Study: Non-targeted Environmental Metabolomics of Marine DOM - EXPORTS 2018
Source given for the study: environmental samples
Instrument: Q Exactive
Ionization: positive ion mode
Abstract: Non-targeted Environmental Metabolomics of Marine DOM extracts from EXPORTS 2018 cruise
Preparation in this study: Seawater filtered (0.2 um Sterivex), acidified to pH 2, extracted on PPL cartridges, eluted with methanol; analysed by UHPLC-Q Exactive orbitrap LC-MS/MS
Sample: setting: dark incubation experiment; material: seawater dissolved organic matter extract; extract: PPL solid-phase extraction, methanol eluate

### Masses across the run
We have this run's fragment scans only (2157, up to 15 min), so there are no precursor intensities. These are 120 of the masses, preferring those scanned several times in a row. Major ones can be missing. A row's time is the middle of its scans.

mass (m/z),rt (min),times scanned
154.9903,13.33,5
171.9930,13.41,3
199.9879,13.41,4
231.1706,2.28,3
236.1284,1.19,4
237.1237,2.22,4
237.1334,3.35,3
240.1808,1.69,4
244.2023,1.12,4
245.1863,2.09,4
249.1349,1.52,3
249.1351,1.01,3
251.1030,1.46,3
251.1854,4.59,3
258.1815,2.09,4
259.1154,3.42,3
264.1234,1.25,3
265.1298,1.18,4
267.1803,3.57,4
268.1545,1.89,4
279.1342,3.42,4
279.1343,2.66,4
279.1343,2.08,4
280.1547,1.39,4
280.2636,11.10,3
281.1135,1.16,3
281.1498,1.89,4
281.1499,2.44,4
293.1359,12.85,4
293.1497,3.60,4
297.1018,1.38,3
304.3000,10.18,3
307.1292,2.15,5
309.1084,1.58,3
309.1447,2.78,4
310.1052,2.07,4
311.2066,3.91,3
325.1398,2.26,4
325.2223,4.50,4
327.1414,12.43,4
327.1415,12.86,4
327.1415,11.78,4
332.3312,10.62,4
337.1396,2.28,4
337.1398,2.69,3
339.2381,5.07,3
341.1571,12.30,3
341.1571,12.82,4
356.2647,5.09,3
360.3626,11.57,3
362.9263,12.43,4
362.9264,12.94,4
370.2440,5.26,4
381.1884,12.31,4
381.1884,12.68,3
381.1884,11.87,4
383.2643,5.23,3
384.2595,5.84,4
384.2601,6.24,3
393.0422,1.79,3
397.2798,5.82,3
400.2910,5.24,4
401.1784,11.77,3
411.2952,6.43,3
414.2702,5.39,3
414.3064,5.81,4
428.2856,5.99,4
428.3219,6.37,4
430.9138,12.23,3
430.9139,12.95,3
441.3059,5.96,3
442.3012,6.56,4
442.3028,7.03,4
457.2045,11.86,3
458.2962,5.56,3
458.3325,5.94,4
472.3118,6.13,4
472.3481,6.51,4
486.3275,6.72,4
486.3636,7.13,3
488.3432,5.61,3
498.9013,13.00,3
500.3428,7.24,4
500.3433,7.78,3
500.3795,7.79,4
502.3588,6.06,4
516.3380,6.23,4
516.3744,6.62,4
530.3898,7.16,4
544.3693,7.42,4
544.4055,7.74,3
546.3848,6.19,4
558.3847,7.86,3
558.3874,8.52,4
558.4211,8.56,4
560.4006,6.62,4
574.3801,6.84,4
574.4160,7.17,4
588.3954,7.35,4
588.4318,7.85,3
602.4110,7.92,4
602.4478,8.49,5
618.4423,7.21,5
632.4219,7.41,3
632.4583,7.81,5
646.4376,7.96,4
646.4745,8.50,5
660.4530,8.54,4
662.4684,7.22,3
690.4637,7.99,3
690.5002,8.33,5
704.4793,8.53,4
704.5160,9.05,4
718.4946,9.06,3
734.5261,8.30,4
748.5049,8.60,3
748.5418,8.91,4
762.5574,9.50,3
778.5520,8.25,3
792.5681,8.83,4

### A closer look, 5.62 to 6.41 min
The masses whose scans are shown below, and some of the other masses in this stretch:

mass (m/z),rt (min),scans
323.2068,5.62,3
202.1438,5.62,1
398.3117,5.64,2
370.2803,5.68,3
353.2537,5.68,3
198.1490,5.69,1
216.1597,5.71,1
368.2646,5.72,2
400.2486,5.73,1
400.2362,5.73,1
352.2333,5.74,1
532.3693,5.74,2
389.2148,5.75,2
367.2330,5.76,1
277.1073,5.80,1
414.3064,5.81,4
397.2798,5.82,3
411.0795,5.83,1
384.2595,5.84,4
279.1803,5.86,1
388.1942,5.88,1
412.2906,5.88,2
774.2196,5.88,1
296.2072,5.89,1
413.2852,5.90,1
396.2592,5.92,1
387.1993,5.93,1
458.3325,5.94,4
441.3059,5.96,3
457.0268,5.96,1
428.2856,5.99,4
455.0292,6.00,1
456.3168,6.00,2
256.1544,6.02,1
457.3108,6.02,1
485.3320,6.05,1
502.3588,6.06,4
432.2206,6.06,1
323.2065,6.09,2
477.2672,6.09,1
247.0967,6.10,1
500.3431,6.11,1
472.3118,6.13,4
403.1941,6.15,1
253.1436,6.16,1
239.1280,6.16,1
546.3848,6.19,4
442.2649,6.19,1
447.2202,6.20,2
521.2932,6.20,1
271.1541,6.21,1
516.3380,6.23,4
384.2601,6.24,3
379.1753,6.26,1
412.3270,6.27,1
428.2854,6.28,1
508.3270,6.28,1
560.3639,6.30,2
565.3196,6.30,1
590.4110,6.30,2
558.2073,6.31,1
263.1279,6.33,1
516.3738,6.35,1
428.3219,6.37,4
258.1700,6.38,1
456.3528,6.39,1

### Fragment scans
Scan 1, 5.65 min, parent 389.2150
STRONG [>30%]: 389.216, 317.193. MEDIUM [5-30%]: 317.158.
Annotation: C17H34NaO8+; most likely C17H34O8 as [M+Na]+. No structure assigned. Class: Carboxylic acids and derivatives. This ion alone may not settle the call.
Annotated peaks:
  317.158 C13H26NaO7+ loss of C4H8O
  317.193 C14H30NaO6+ loss of C3H4O2
  389.216 C17H34NaO8+ (precursor)

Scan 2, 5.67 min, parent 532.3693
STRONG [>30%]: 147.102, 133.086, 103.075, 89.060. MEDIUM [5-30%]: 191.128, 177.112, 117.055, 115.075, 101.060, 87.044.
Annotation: C24H54NO11+; most likely C24H50O11 as [M+NH4]+. No structure assigned. Class: Organooxygen compounds.
Ranked candidates for C24H50O11 [M+NH4]+:
  COCCOCCOCCOCCOCCOCCOCCOCCOCCOCCOC(C)C: 0.11
  not listed: 0.89
Annotated peaks:
  87.044 C4H7O2+
  89.060 C4H9O2+
  101.060 C5H9O2+
  103.075 C5H11O2+
  115.075 C6H11O2+
  117.055 C5H9O3+
  133.086 C6H13O3+
  147.102 C7H15O3+
  177.112 C8H17O4+
  191.128 C9H19O4+

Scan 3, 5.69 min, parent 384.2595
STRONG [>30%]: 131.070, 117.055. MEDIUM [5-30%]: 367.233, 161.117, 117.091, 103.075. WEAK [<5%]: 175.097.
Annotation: C17H38NO8+; most likely C17H34O8 as [M+NH4]+. No structure assigned. Class: Carboxylic acids and derivatives.
Annotated peaks:
  103.075 C5H11O2+
  117.055 C5H9O3+
  117.091 C6H13O2+
  131.070 C6H11O3+
  161.117 C8H17O3+
  175.097 C8H15O4+
  367.233 C17H35O8+ loss of NH3

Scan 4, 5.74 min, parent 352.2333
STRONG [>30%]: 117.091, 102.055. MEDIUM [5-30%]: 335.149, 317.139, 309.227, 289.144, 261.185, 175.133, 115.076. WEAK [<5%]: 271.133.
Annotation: C16H34NO7+; most likely C16H33NO7 as [M+H]+. No structure assigned. Class: Carboxylic acids and derivatives.
Annotated peaks:
  102.055 C4H8NO2+
  115.076 C6H11O2+
  117.091 C6H13O2+
  175.133 C9H19O3+ loss of C7H15NO4
  309.227 C15H33O6+ loss of HNCO

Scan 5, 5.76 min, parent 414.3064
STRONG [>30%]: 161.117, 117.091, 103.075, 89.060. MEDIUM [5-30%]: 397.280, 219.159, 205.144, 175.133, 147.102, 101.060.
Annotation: C19H44NO8+; most likely C19H40O8 as [M+NH4]+. No structure assigned. Class: Organooxygen compounds.
Annotated peaks:
  89.060 C4H9O2+
  101.060 C5H9O2+
  103.075 C5H11O2+
  117.091 C6H13O2+
  147.102 C7H15O3+
  161.117 C8H17O3+
  175.133 C9H19O3+
  205.144 C10H21O4+
  219.159 C11H23O4+
  397.280 C19H41O8+ loss of NH3

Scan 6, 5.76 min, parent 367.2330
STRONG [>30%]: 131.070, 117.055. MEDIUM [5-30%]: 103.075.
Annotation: Elutes with scan 1, and the two masses fit one molecule, C17H34O8, as [M+Na]+ there and [M+H]+ here. That would make the ion C17H35O8+.
Annotated peaks:
  103.075 C5H11O2+
  117.055 C5H9O3+
  131.070 C6H11O3+

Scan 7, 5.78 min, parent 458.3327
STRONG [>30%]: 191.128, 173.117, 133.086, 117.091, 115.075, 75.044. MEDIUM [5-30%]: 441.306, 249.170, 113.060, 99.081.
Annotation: C21H48NO9+; most likely C21H44O9 as [M+NH4]+. No structure assigned. Class: Organooxygen compounds.
Annotated peaks:
  75.044 C3H7O2+
  99.081 C6H11O+
  113.060 C6H9O2+
  115.075 C6H11O2+
  117.091 C6H13O2+
  133.086 C6H13O3+
  173.117 C9H17O3+
  191.128 C9H19O4+
  249.170 C12H25O5+
  441.306 C21H45O9+ loss of NH3

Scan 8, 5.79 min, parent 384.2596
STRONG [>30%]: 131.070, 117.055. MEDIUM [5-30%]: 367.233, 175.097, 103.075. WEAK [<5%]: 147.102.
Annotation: C17H38NO8+; most likely C17H34O8 as [M+NH4]+. No structure assigned. Class: Carboxylic acids and derivatives.
Annotated peaks:
  103.075 C5H11O2+
  117.055 C5H9O3+
  131.070 C6H11O3+
  147.102 C7H15O3+
  175.097 C8H15O4+
  367.233 C17H35O8+ loss of NH3

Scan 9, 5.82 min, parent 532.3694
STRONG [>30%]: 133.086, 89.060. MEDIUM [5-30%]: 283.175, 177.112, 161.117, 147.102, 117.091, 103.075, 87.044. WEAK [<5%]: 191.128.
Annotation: C24H54NO11+; most likely C24H50O11 as [M+NH4]+. No structure assigned. Class: Organooxygen compounds.
Ranked candidates for C24H50O11 [M+NH4]+:
  CC(CO)OCC(C)OCC(C)OCC(C)OCCOCCOCCOCCOCCOCCO (in silico): 0.08
  CCCCOCCOCCOCCOCCOCCOCCOCCOCCOCCOCCO: 0.08
  CCC(C)OCCOCCOCCOCCOCCOCCOCCOCCOCCOCCO: 0.04
  not listed: 0.80
Annotated peaks:
  87.044 C4H7O2+
  89.060 C4H9O2+
  103.075 C5H11O2+
  117.091 C6H13O2+
  133.086 C6H13O3+
  147.102 C7H15O3+
  161.117 C8H17O3+
  177.112 C8H17O4+
  191.128 C9H19O4+
  283.175 C12H27O7+

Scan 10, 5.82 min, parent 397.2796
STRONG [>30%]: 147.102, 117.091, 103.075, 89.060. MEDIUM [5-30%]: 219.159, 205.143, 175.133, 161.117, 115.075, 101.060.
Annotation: Appears at about the same time as scan 5, and the two masses fit one molecule, C19H40O8, as [M+NH4]+ there and [M+H]+ here. That would make the ion C19H41O8+.
Annotated peaks:
  89.060 C4H9O2+
  101.060 C5H9O2+
  103.075 C5H11O2+
  115.075 C6H11O2+
  117.091 C6H13O2+
  147.102 C7H15O3+
  161.117 C8H17O3+
  175.133 C9H19O3+
  205.143 C10H21O4+ loss of C9H20O4
  219.159 C11H23O4+ loss of C8H18O4

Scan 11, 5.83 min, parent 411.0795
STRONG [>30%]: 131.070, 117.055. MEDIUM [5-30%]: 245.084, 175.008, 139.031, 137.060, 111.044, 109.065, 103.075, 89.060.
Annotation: Fragments with one fitting formula: 137.060 C8H9O2+, 131.070 C6H11O3+, 117.055 C5H9O3+, 111.044 C6H7O2+, 109.065 C7H9O+, 103.075 C5H11O2+, 89.060 C4H9O2+. Formula: undetermined. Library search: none.

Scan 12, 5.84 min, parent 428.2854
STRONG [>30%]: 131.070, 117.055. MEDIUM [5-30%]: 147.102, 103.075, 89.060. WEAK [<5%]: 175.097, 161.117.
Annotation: C19H42NO9+; most likely C19H38O9 as [M+NH4]+. No structure assigned. Class: Carboxylic acids and derivatives.
Annotated peaks:
  89.060 C4H9O2+
  103.075 C5H11O2+
  117.055 C5H9O3+
  131.070 C6H11O3+
  147.102 C7H15O3+
  161.117 C8H17O3+
  175.097 C8H15O4+

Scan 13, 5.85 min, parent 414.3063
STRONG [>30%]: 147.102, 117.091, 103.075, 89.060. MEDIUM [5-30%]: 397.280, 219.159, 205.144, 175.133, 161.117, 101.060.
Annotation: C19H44NO8+; most likely C19H40O8 as [M+NH4]+. No structure assigned. Class: Organooxygen compounds.
Annotated peaks:
  89.060 C4H9O2+
  101.060 C5H9O2+
  103.075 C5H11O2+
  117.091 C6H13O2+
  147.102 C7H15O3+
  161.117 C8H17O3+
  175.133 C9H19O3+
  205.144 C10H21O4+
  219.159 C11H23O4+
  397.280 C19H41O8+ loss of NH3

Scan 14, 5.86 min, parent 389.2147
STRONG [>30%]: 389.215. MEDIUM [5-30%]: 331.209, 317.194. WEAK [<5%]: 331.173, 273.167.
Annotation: C17H34NaO8+; most likely C17H34O8 as [M+Na]+. No structure assigned.
Ranked candidates for C17H34O8 [M+Na]+:
  CCCCOCCOCCOCCOCCOCCOCCC(=O)O: 0.23
  CC(O)COC(C)COC(C)COC(C)COC(C)COCC(=O)O (in silico): 0.07
  not listed: 0.70
Annotated peaks:
  273.167 C12H26NaO5+ loss of C5H8O3
  317.194 C14H30NaO6+ loss of C3H4O2
  331.173 C14H28NaO7+ loss of C3H6O
  331.209 C15H32NaO6+ loss of C2H2O2
  389.215 C17H34NaO8+ (precursor)

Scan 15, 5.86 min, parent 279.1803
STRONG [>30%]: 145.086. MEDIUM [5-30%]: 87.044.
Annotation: C13H27O6+; most likely C13H26O6 as [M+H]+. No structure assigned.
Annotated peaks:
  87.044 C4H7O2+ loss of C9H20O4
  145.086 C7H13O3+ loss of C6H14O3

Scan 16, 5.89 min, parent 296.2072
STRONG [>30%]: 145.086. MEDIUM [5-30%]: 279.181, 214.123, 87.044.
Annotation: Appears at about the same time as scan 15, and together they fit one molecule, C13H26O6, as [M+H]+ there and [M+NH4]+ here. So this ion is probably C13H30NO6+.
Annotated peaks:
  87.044 C4H7O2+
  145.086 C7H13O3+
  279.181 C13H27O6+ loss of NH3

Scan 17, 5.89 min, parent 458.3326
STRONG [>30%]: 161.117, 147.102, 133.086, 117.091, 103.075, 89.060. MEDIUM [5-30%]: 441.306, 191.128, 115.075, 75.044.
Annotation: C21H48NO9+; most likely C21H44O9 as [M+NH4]+. No structure assigned. Class: Organooxygen compounds.
Annotated peaks:
  75.044 C3H7O2+
  89.060 C4H9O2+
  103.075 C5H11O2+
  115.075 C6H11O2+
  117.091 C6H13O2+
  133.086 C6H13O3+
  147.102 C7H15O3+
  161.117 C8H17O3+
  191.128 C9H19O4+
  441.306 C21H45O9+ loss of NH3

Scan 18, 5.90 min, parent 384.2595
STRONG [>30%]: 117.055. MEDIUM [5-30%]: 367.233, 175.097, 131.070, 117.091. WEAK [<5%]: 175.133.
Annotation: C17H38NO8+; most likely C17H34O8 as [M+NH4]+. No structure assigned. Class: Carboxylic acids and derivatives.
Annotated peaks:
  117.055 C5H9O3+
  117.091 C6H13O2+
  131.070 C6H11O3+
  175.097 C8H15O4+
  175.133 C9H19O3+
  367.233 C17H35O8+ loss of NH3

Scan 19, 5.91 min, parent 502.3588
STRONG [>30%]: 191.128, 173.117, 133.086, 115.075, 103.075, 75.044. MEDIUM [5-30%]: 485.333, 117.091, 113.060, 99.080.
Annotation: C23H52NO10+; most likely C23H48O10 as [M+NH4]+. No structure assigned.
Annotated peaks:
  75.044 C3H7O2+
  99.080 C6H11O+
  103.075 C5H11O2+
  113.060 C6H9O2+
  115.075 C6H11O2+
  117.091 C6H13O2+
  133.086 C6H13O3+
  173.117 C9H17O3+
  191.128 C9H19O4+
  485.333 C23H49O10+ loss of NH3

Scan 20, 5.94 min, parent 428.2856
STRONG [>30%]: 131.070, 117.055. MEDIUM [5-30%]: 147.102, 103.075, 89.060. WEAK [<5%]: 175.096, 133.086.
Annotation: C19H42NO9+; most likely C19H38O9 as [M+NH4]+. No structure assigned. Class: Carboxylic acids and derivatives.
Annotated peaks:
  89.060 C4H9O2+
  103.075 C5H11O2+
  117.055 C5H9O3+
  131.070 C6H11O3+
  133.086 C6H13O3+
  147.102 C7H15O3+
  175.096 C8H15O4+

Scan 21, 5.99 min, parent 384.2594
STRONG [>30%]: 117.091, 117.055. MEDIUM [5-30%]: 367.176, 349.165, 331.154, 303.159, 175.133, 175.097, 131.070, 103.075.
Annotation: C17H38NO8+; most likely C17H34O8 as [M+NH4]+. No structure assigned. Class: Carboxylic acids and derivatives.
Annotated peaks:
  103.075 C5H11O2+
  117.055 C5H9O3+
  117.091 C6H13O2+
  131.070 C6H11O3+
  175.097 C8H15O4+
  175.133 C9H19O3+

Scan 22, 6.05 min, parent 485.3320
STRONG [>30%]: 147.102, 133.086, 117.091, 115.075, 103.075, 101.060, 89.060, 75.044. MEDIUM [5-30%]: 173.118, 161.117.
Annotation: Elutes with scan 19, and together they fit one molecule, C23H48O10, as [M+NH4]+ there and [M+H]+ here. The ion is then C23H49O10+.
Annotated peaks:
  75.044 C3H7O2+
  89.060 C4H9O2+
  101.060 C5H9O2+
  103.075 C5H11O2+
  115.075 C6H11O2+
  117.091 C6H13O2+
  133.086 C6H13O3+
  147.102 C7H15O3+
  161.117 C8H17O3+
  173.118 C9H17O3+

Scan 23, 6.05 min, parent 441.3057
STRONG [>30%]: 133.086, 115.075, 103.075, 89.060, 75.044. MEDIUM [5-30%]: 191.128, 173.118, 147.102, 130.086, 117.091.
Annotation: This mass peaks at the same time as that of scan 7, and together they fit one molecule, C21H44O9, as [M+NH4]+ there and [M+H]+ here. The ion is then C21H45O9+.
Annotated peaks:
  75.044 C3H7O2+
  89.060 C4H9O2+
  103.075 C5H11O2+
  115.075 C6H11O2+
  117.091 C6H13O2+
  133.086 C6H13O3+
  147.102 C7H15O3+
  173.118 C9H17O3+
  191.128 C9H19O4+

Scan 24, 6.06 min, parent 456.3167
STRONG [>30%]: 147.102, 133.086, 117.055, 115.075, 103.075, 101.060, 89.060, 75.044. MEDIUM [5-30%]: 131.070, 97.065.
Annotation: C21H46NO9+; most likely C21H42O9 as [M+NH4]+. No structure assigned.
Annotated peaks:
  75.044 C3H7O2+
  89.060 C4H9O2+
  97.065 C6H9O+
  101.060 C5H9O2+
  103.075 C5H11O2+
  115.075 C6H11O2+
  117.055 C5H9O3+
  131.070 C6H11O3+
  133.086 C6H13O3+
  147.102 C7H15O3+

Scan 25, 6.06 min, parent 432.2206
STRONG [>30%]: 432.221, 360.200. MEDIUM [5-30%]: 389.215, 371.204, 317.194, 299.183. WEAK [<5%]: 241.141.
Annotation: Neutral losses: HNCO to 389.215. Tentative formulas, best first: C24H34NO4S+, score 0.62; C18H35NNaO9+, score 0.12. If right, neutral C24H33NO4S, [M+H]+. Under C24H34NO4S+: assigned product ions: 389.215 C23H33O3S+, 371.204 C23H31O2S+, 360.200 C21H30NO2S+, 317.194 C20H29OS+, 299.183 C20H27S+. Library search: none.

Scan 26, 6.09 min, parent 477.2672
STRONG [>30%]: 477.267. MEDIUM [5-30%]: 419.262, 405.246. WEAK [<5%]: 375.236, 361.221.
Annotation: C21H42NaO10+; most likely C21H42O10 as [M+Na]+. No structure assigned. This ion alone may not settle the call.
Annotated peaks:
  361.221 C16H34NaO7+ loss of C5H8O3
  375.236 C17H36NaO7+ loss of C4H6O3
  405.246 C18H38NaO8+ loss of C3H4O2
  419.262 C19H40NaO8+ loss of C2H2O2
  477.267 C21H42NaO10+ (precursor)

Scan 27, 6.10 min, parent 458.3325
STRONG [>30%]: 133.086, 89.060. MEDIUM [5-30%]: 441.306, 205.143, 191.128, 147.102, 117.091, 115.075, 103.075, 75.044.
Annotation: C21H48NO9+; most likely C21H44O9 as [M+NH4]+. No structure assigned. Class: Organooxygen compounds.
Annotated peaks:
  75.044 C3H7O2+
  89.060 C4H9O2+
  103.075 C5H11O2+
  115.075 C6H11O2+
  117.091 C6H13O2+
  133.086 C6H13O3+
  147.102 C7H15O3+
  191.128 C9H19O4+
  205.143 C10H21O4+
  441.306 C21H45O9+ loss of NH3

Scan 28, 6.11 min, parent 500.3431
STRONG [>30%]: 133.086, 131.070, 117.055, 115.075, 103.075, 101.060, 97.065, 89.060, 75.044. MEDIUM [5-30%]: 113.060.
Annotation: Tentative composition C23H50NO10+. The call may need more than this one scan.
Annotated peaks:
  75.044 C3H7O2+
  89.060 C4H9O2+
  97.065 C6H9O+
  101.060 C5H9O2+
  103.075 C5H11O2+
  113.060 C6H9O2+
  115.075 C6H11O2+
  117.055 C5H9O3+
  131.070 C6H11O3+
  133.086 C6H13O3+

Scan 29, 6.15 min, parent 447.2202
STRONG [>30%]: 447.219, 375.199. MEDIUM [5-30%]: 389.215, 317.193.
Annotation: C19H36NaO10+; most likely C19H36O10 as [M+Na]+. No structure assigned. Class: Carboxylic acids and derivatives.
Ranked candidates for C19H36O10 [M+Na]+:
  C=COCCOCCOCCOCCOCCOCCOCCOCCC(=O)O: 0.28
  not listed: 0.72
Annotated peaks:
  317.193 C14H30NaO6+ loss of C5H6O4
  375.199 C16H32NaO8+ loss of C3H4O2
  389.215 C17H34NaO8+ loss of C2H2O2
  447.219 C19H36NaO10+ (precursor)

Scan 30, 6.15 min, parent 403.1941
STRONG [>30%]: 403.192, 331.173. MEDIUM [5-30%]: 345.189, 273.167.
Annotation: C17H32NaO9+; most likely C17H32O9 as [M+Na]+. No structure assigned.
Ranked candidates for C17H32O9 [M+Na]+:
  C=CCOCCOCCOCCOCCOCCOCCOCC(=O)O: 0.21
  C=COCCOCCOCCOCCOCCOCCOCCC(=O)O: 0.13
  C=CC(=O)OCCOCCOCCOCCOCCOCCOCCO: 0.04
  not listed: 0.62
Annotated peaks:
  273.167 C12H26NaO5+ loss of C5H6O4
  331.173 C14H28NaO7+ loss of C3H4O2
  345.189 C15H30NaO7+ loss of C2H2O2
  403.192 C17H32NaO9+ (precursor)

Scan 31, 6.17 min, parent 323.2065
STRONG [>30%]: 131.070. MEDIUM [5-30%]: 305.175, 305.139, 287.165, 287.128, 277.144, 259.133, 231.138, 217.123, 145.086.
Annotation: Tentative composition C15H31O7+.
Annotated peaks:
  131.070 C6H11O3+ loss of C9H20O4
  145.086 C7H13O3+ loss of C8H18O4

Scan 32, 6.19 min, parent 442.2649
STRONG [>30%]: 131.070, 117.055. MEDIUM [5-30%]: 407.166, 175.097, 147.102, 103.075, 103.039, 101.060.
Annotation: Comes out with scan 29, and together they fit one molecule, C19H36O10, as [M+Na]+ there and [M+NH4]+ here. That would make the ion C19H40NO10+.
Annotated peaks:
  101.060 C5H9O2+
  103.039 C4H7O3+
  103.075 C5H11O2+
  117.055 C5H9O3+
  131.070 C6H11O3+
  147.102 C7H15O3+
  175.097 C8H15O4+

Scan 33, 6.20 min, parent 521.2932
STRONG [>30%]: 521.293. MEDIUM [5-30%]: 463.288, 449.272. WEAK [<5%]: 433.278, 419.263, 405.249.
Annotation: C23H46NaO11+; most likely C23H46O11 as [M+Na]+. No structure assigned. This ion alone may not settle the call.
Annotated peaks:
  405.249 C20H37O8+
  419.263 C21H39O8+
  433.278 C20H42NaO8+ loss of C3H4O3
  449.272 C20H42NaO9+ loss of C3H4O2
  463.288 C21H44NaO9+ loss of C2H2O2
  521.293 C23H46NaO11+ (precursor)

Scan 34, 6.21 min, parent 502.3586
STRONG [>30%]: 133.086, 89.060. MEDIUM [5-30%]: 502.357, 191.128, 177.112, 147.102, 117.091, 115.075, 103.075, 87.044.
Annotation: C23H52NO10+; most likely C23H48O10 as [M+NH4]+. No structure assigned. Class: Organooxygen compounds.
Ranked candidates for C23H48O10 [M+NH4]+:
  CC(CO)OCC(C)OCC(C)OCC(C)OCC(C)OCCOCCOCCOCCO (in silico): 0.09
  CC(O)COC(C)COC(C)COC(C)COC(C)COCCOCCOCCOCCO (in silico): 0.08
  not listed: 0.83
Annotated peaks:
  87.044 C4H7O2+
  89.060 C4H9O2+
  103.075 C5H11O2+
  115.075 C6H11O2+
  117.091 C6H13O2+
  133.086 C6H13O3+
  147.102 C7H15O3+
  177.112 C8H17O4+
  191.128 C9H19O4+
  502.357 C23H52NO10+ (precursor)

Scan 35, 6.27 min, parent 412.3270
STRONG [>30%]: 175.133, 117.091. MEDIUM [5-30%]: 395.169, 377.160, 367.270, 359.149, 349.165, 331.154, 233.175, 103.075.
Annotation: C20H46NO7+; most likely C20H42O7 as [M+NH4]+. No structure assigned.
Ranked candidates for C20H42O7 [M+NH4]+:
  CCOCC(C)OCC(C)OCC(C)OCC(C)OCC(C)OCC(C)O: 0.07
  CCOC(C)COC(C)COC(C)COC(C)COC(C)COC(C)CO: 0.05
  not listed: 0.88
Annotated peaks:
  103.075 C5H11O2+
  117.091 C6H13O2+
  175.133 C9H19O3+
  367.270 C18H39O7+ loss of C2H7N

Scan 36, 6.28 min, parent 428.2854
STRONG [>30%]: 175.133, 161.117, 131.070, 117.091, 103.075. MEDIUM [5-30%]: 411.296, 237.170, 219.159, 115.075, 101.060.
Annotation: Tentative composition C19H42NO9+.
Annotated peaks:
  101.060 C5H9O2+
  103.075 C5H11O2+
  115.075 C6H11O2+
  117.091 C6H13O2+
  131.070 C6H11O3+
  161.117 C8H17O3+
  175.133 C9H19O3+
  219.159 C11H23O4+
  237.170 C11H25O5+ loss of C8H17NO4

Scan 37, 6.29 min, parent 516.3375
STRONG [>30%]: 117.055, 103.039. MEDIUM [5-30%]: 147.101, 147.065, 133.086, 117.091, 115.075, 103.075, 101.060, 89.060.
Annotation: Comes out with scan 33, and together they fit one molecule, C23H46O11, as [M+Na]+ there and [M+NH4]+ here. The ion is then C23H50NO11+.
Annotated peaks:
  89.060 C4H9O2+
  101.060 C5H9O2+
  103.039 C4H7O3+
  103.075 C5H11O2+
  115.075 C6H11O2+
  117.055 C5H9O3+
  117.091 C6H13O2+
  133.086 C6H13O3+
  147.065 C6H11O4+
  147.101 C7H15O3+

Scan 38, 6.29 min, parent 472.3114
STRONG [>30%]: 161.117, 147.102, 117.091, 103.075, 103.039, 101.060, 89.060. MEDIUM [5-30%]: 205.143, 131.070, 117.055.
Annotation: Elutes with scan 26, and together they fit one molecule, C21H42O10, as [M+Na]+ there and [M+NH4]+ here. The ion is then C21H46NO10+.
Ranked candidates for C21H42O10 [M+NH4]+:
  CCCCOCCOCCOCCOCCOCCOCCOCCOCC(=O)OC: 0.06
  CCCOCCOCCOCCOCCOCCOCCOCCOCCC(=O)OC: 0.04
  COC(=O)CCOCCOCCOCCOCCOCCOCCOCCOC(C)C: 0.03
  not listed: 0.87
Annotated peaks:
  89.060 C4H9O2+
  101.060 C5H9O2+
  103.039 C4H7O3+
  103.075 C5H11O2+
  117.055 C5H9O3+
  117.091 C6H13O2+
  131.070 C6H11O3+
  147.102 C7H15O3+
  161.117 C8H17O3+
  205.143 C10H21O4+

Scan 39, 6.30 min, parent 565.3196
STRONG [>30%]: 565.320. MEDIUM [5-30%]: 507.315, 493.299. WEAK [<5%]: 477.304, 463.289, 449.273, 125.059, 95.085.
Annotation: C25H50NaO12+; most likely C25H50O12 as [M+Na]+. No structure assigned. This ion alone may not settle the call.
Annotated peaks:
  95.085 C7H11+
  125.059 C7H9O2+
  449.273 C20H42NaO9+ loss of C5H8O3
  463.289 C21H44NaO9+ loss of C4H6O3
  477.304 C22H46NaO9+ loss of C3H4O3
  493.299 C22H46NaO10+ loss of C3H4O2
  507.315 C23H48NaO10+ loss of C2H2O2
  565.320 C25H50NaO12+ (precursor)

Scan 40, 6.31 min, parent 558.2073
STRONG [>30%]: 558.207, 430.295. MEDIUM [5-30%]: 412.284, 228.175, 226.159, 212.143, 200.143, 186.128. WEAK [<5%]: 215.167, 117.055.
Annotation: Fragments with one fitting formula: 117.055 C5H9O3+. Formula: undetermined. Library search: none.

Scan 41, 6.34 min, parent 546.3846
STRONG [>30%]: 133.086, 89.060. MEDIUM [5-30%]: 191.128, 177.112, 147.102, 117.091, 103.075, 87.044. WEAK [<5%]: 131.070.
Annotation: C25H56NO11+; most likely C25H52O11 as [M+NH4]+. No structure assigned. Class: Organooxygen compounds.
Ranked candidates for C25H52O11 [M+NH4]+:
  CC(CO)OCC(C)OCC(C)OCC(C)OCC(C)OCCOCCOCCOCCOCCO (in silico): 0.11
  CC(O)COC(C)COC(C)COC(C)COC(C)COCCOCCOCCOCCOCCO (in silico): 0.05
  not listed: 0.84
Annotated peaks:
  87.044 C4H7O2+
  89.060 C4H9O2+
  103.075 C5H11O2+
  117.091 C6H13O2+
  131.070 C6H11O3+
  133.086 C6H13O3+
  147.102 C7H15O3+
  177.112 C8H17O4+
  191.128 C9H19O4+

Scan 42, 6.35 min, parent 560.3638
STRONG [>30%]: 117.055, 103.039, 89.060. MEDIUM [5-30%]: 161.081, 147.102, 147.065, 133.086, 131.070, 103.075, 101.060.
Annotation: Comes out with scan 39, and the two masses fit one molecule, C25H50O12, as [M+Na]+ there and [M+NH4]+ here. The ion is then C25H54NO12+.
Ranked candidates for C25H50O12 [M+NH4]+:
  COC(=O)CCOCCOCCOCCOCCOCCOCCOCCOCCOCCOC(C)C: 0.17
  CCCCOCCOCCOCCOCCOCCOCCOCCOCCOCCOCC(=O)OC: 0.06
  CCOCCOCCOCCOCCOCCOCCOCCOCCOCCOCCC(=O)OCC: 0.04
  CC(C)(C)OC(=O)CCOCCOCCOCCOCCOCCOCCOCCOCCOCCO: 0.04
  not listed: 0.69
Annotated peaks:
  89.060 C4H9O2+
  101.060 C5H9O2+
  103.039 C4H7O3+
  103.075 C5H11O2+
  117.055 C5H9O3+
  131.070 C6H11O3+
  133.086 C6H13O3+
  147.065 C6H11O4+
  147.102 C7H15O3+
  161.081 C7H13O4+

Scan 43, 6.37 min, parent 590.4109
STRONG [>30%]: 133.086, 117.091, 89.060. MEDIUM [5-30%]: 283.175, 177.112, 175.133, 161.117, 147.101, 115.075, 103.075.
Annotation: Tentative composition C27H60NO12+.
Annotated peaks:
  89.060 C4H9O2+
  103.075 C5H11O2+
  115.075 C6H11O2+
  117.091 C6H13O2+
  133.086 C6H13O3+
  147.101 C7H15O3+
  161.117 C8H17O3+
  175.133 C9H19O3+
  177.112 C8H17O4+
  283.175 C12H27O7+

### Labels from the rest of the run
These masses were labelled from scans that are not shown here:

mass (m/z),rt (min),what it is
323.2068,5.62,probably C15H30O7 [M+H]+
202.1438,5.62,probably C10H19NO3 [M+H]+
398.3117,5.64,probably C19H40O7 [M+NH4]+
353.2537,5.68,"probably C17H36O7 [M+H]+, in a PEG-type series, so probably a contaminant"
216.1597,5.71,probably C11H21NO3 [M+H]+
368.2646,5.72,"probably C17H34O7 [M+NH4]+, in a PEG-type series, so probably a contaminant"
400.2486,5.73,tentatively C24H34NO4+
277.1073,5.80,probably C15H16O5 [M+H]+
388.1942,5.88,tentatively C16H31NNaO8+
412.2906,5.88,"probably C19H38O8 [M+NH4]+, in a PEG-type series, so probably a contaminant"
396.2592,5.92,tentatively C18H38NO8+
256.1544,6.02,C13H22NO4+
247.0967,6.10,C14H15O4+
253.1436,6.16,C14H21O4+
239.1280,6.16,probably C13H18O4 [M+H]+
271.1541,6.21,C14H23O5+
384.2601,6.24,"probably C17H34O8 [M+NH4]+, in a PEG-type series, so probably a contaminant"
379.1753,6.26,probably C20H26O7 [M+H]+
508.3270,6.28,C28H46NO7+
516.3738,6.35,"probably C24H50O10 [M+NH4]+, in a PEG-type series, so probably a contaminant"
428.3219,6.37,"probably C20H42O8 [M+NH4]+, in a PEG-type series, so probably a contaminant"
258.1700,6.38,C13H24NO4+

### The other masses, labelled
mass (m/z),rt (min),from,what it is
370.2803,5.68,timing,"probably [M+NH4]+ of the molecule that gives 353.2537 (C17H36O7), in a PEG-type series, so probably a contaminant"
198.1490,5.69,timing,probably [M+H-H2O]+ of the molecule that gives 216.1597 (C11H21NO3)
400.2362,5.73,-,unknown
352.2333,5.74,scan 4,probably C16H33NO7 [M+H]+
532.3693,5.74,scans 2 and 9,"probably C24H50O11 [M+NH4]+, in a PEG-type series, so probably a contaminant"
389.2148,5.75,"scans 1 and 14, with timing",probably [M+Na]+ of the molecule that gives 367.2330 (C17H34O8)
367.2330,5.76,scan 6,probably C17H34O8 [M+H]+
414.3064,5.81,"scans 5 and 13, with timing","probably [M+NH4]+ of the molecule that gives 397.2798 (C19H40O8), in a PEG-type series, so probably a contaminant"
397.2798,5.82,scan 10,"probably C19H40O8 [M+H]+, in a PEG-type series, so probably a contaminant"
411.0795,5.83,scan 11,unknown
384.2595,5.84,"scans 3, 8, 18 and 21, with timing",probably [M+NH4]+ of the molecule that gives 367.2330 (C17H34O8)
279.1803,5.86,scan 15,probably C13H26O6 [M+H]+
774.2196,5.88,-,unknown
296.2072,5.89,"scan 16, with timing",probably [M+NH4]+ of the molecule that gives 279.1803 (C13H26O6)
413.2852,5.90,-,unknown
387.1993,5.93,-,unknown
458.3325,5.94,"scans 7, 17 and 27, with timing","probably [M+NH4]+ of the molecule that gives 441.3059 (C21H44O9), in a PEG-type series, so probably a contaminant"
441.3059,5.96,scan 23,"probably C21H44O9 [M+H]+, in a PEG-type series, so probably a contaminant"
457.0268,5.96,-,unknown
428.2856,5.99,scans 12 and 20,"probably C19H38O9 [M+NH4]+, in a PEG-type series, so probably a contaminant"
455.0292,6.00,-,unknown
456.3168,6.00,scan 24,"probably C21H42O9 [M+NH4]+, in a PEG-type series, so probably a contaminant"
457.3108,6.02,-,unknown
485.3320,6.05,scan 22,"probably C23H48O10 [M+H]+, in a PEG-type series, so probably a contaminant"
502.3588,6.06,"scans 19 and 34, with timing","probably [M+NH4]+ of the molecule that gives 485.3320 (C23H48O10), in a PEG-type series, so probably a contaminant"
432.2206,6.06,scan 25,unknown
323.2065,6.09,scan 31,tentatively C15H31O7+
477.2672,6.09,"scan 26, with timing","probably [M+Na]+ of the molecule that gives 472.3118 (C21H42O10), in a PEG-type series, so probably a contaminant"
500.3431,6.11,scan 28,"tentatively C23H50NO10+, in a PEG-type series, so probably a contaminant"
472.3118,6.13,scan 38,"probably C21H42O10 [M+NH4]+, in a PEG-type series, so probably a contaminant"
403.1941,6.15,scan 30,probably C17H32O9 [M+Na]+
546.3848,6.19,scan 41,"probably C25H52O11 [M+NH4]+, in a PEG-type series, so probably a contaminant"
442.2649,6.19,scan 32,probably C19H36O10 [M+NH4]+
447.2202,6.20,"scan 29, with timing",probably [M+Na]+ of the molecule that gives 442.2649 (C19H36O10)
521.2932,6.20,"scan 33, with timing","probably [M+Na]+ of the molecule that gives 516.3380 (C23H46O11), in a PEG-type series, so probably a contaminant"
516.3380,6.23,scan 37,"probably C23H46O11 [M+NH4]+, in a PEG-type series, so probably a contaminant"
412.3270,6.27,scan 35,probably C20H42O7 [M+NH4]+
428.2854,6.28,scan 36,"tentatively C19H42NO9+, in a PEG-type series, so probably a contaminant"
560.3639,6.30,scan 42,"probably C25H50O12 [M+NH4]+, in a PEG-type series, so probably a contaminant"
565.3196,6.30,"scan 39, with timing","probably [M+Na]+ of the molecule that gives 560.3639 (C25H50O12), in a PEG-type series, so probably a contaminant"
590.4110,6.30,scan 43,"tentatively C27H60NO12+, in a PEG-type series, so probably a contaminant"
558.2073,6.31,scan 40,unknown
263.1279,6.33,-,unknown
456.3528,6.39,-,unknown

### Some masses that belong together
- At 5.68 min, 2 masses probably come from one molecule, C17H36O7, in a PEG-type series, so probably a contaminant: 353.2537 [M+H]+ and 370.2803 [M+NH4]+.
- At 5.71 min, 2 masses probably come from one molecule, C11H21NO3: 216.1597 [M+H]+ and 198.1490 [M+H-H2O]+.
- At 5.76 min, 3 masses probably come from one molecule, C17H34O8: 367.2330 [M+H]+, 389.2148 [M+Na]+ and 384.2595 [M+NH4]+.
- At 5.82 min, 2 masses probably come from one molecule, C19H40O8, in a PEG-type series, so probably a contaminant: 397.2798 [M+H]+ and 414.3064 [M+NH4]+.
- At 5.86 min, 2 masses probably come from one molecule, C13H26O6: 279.1803 [M+H]+ and 296.2072 [M+NH4]+.
- At 5.96 min, 2 masses probably come from one molecule, C21H44O9, in a PEG-type series, so probably a contaminant: 441.3059 [M+H]+ and 458.3325 [M+NH4]+.
- At 6.05 min, 2 masses probably come from one molecule, C23H48O10, in a PEG-type series, so probably a contaminant: 485.3320 [M+H]+ and 502.3588 [M+NH4]+.
- At 6.13 min, 2 masses probably come from one molecule, C21H42O10, in a PEG-type series, so probably a contaminant: 472.3118 [M+NH4]+ and 477.2672 [M+Na]+.
- At 6.19 min, 2 masses probably come from one molecule, C19H36O10: 442.2649 [M+NH4]+ and 447.2202 [M+Na]+.
- At 6.23 min, 2 masses probably come from one molecule, C23H46O11, in a PEG-type series, so probably a contaminant: 516.3380 [M+NH4]+ and 521.2932 [M+Na]+.
- At 6.30 min, 2 masses probably come from one molecule, C25H50O12, in a PEG-type series, so probably a contaminant: 560.3639 [M+NH4]+ and 565.3196 [M+Na]+.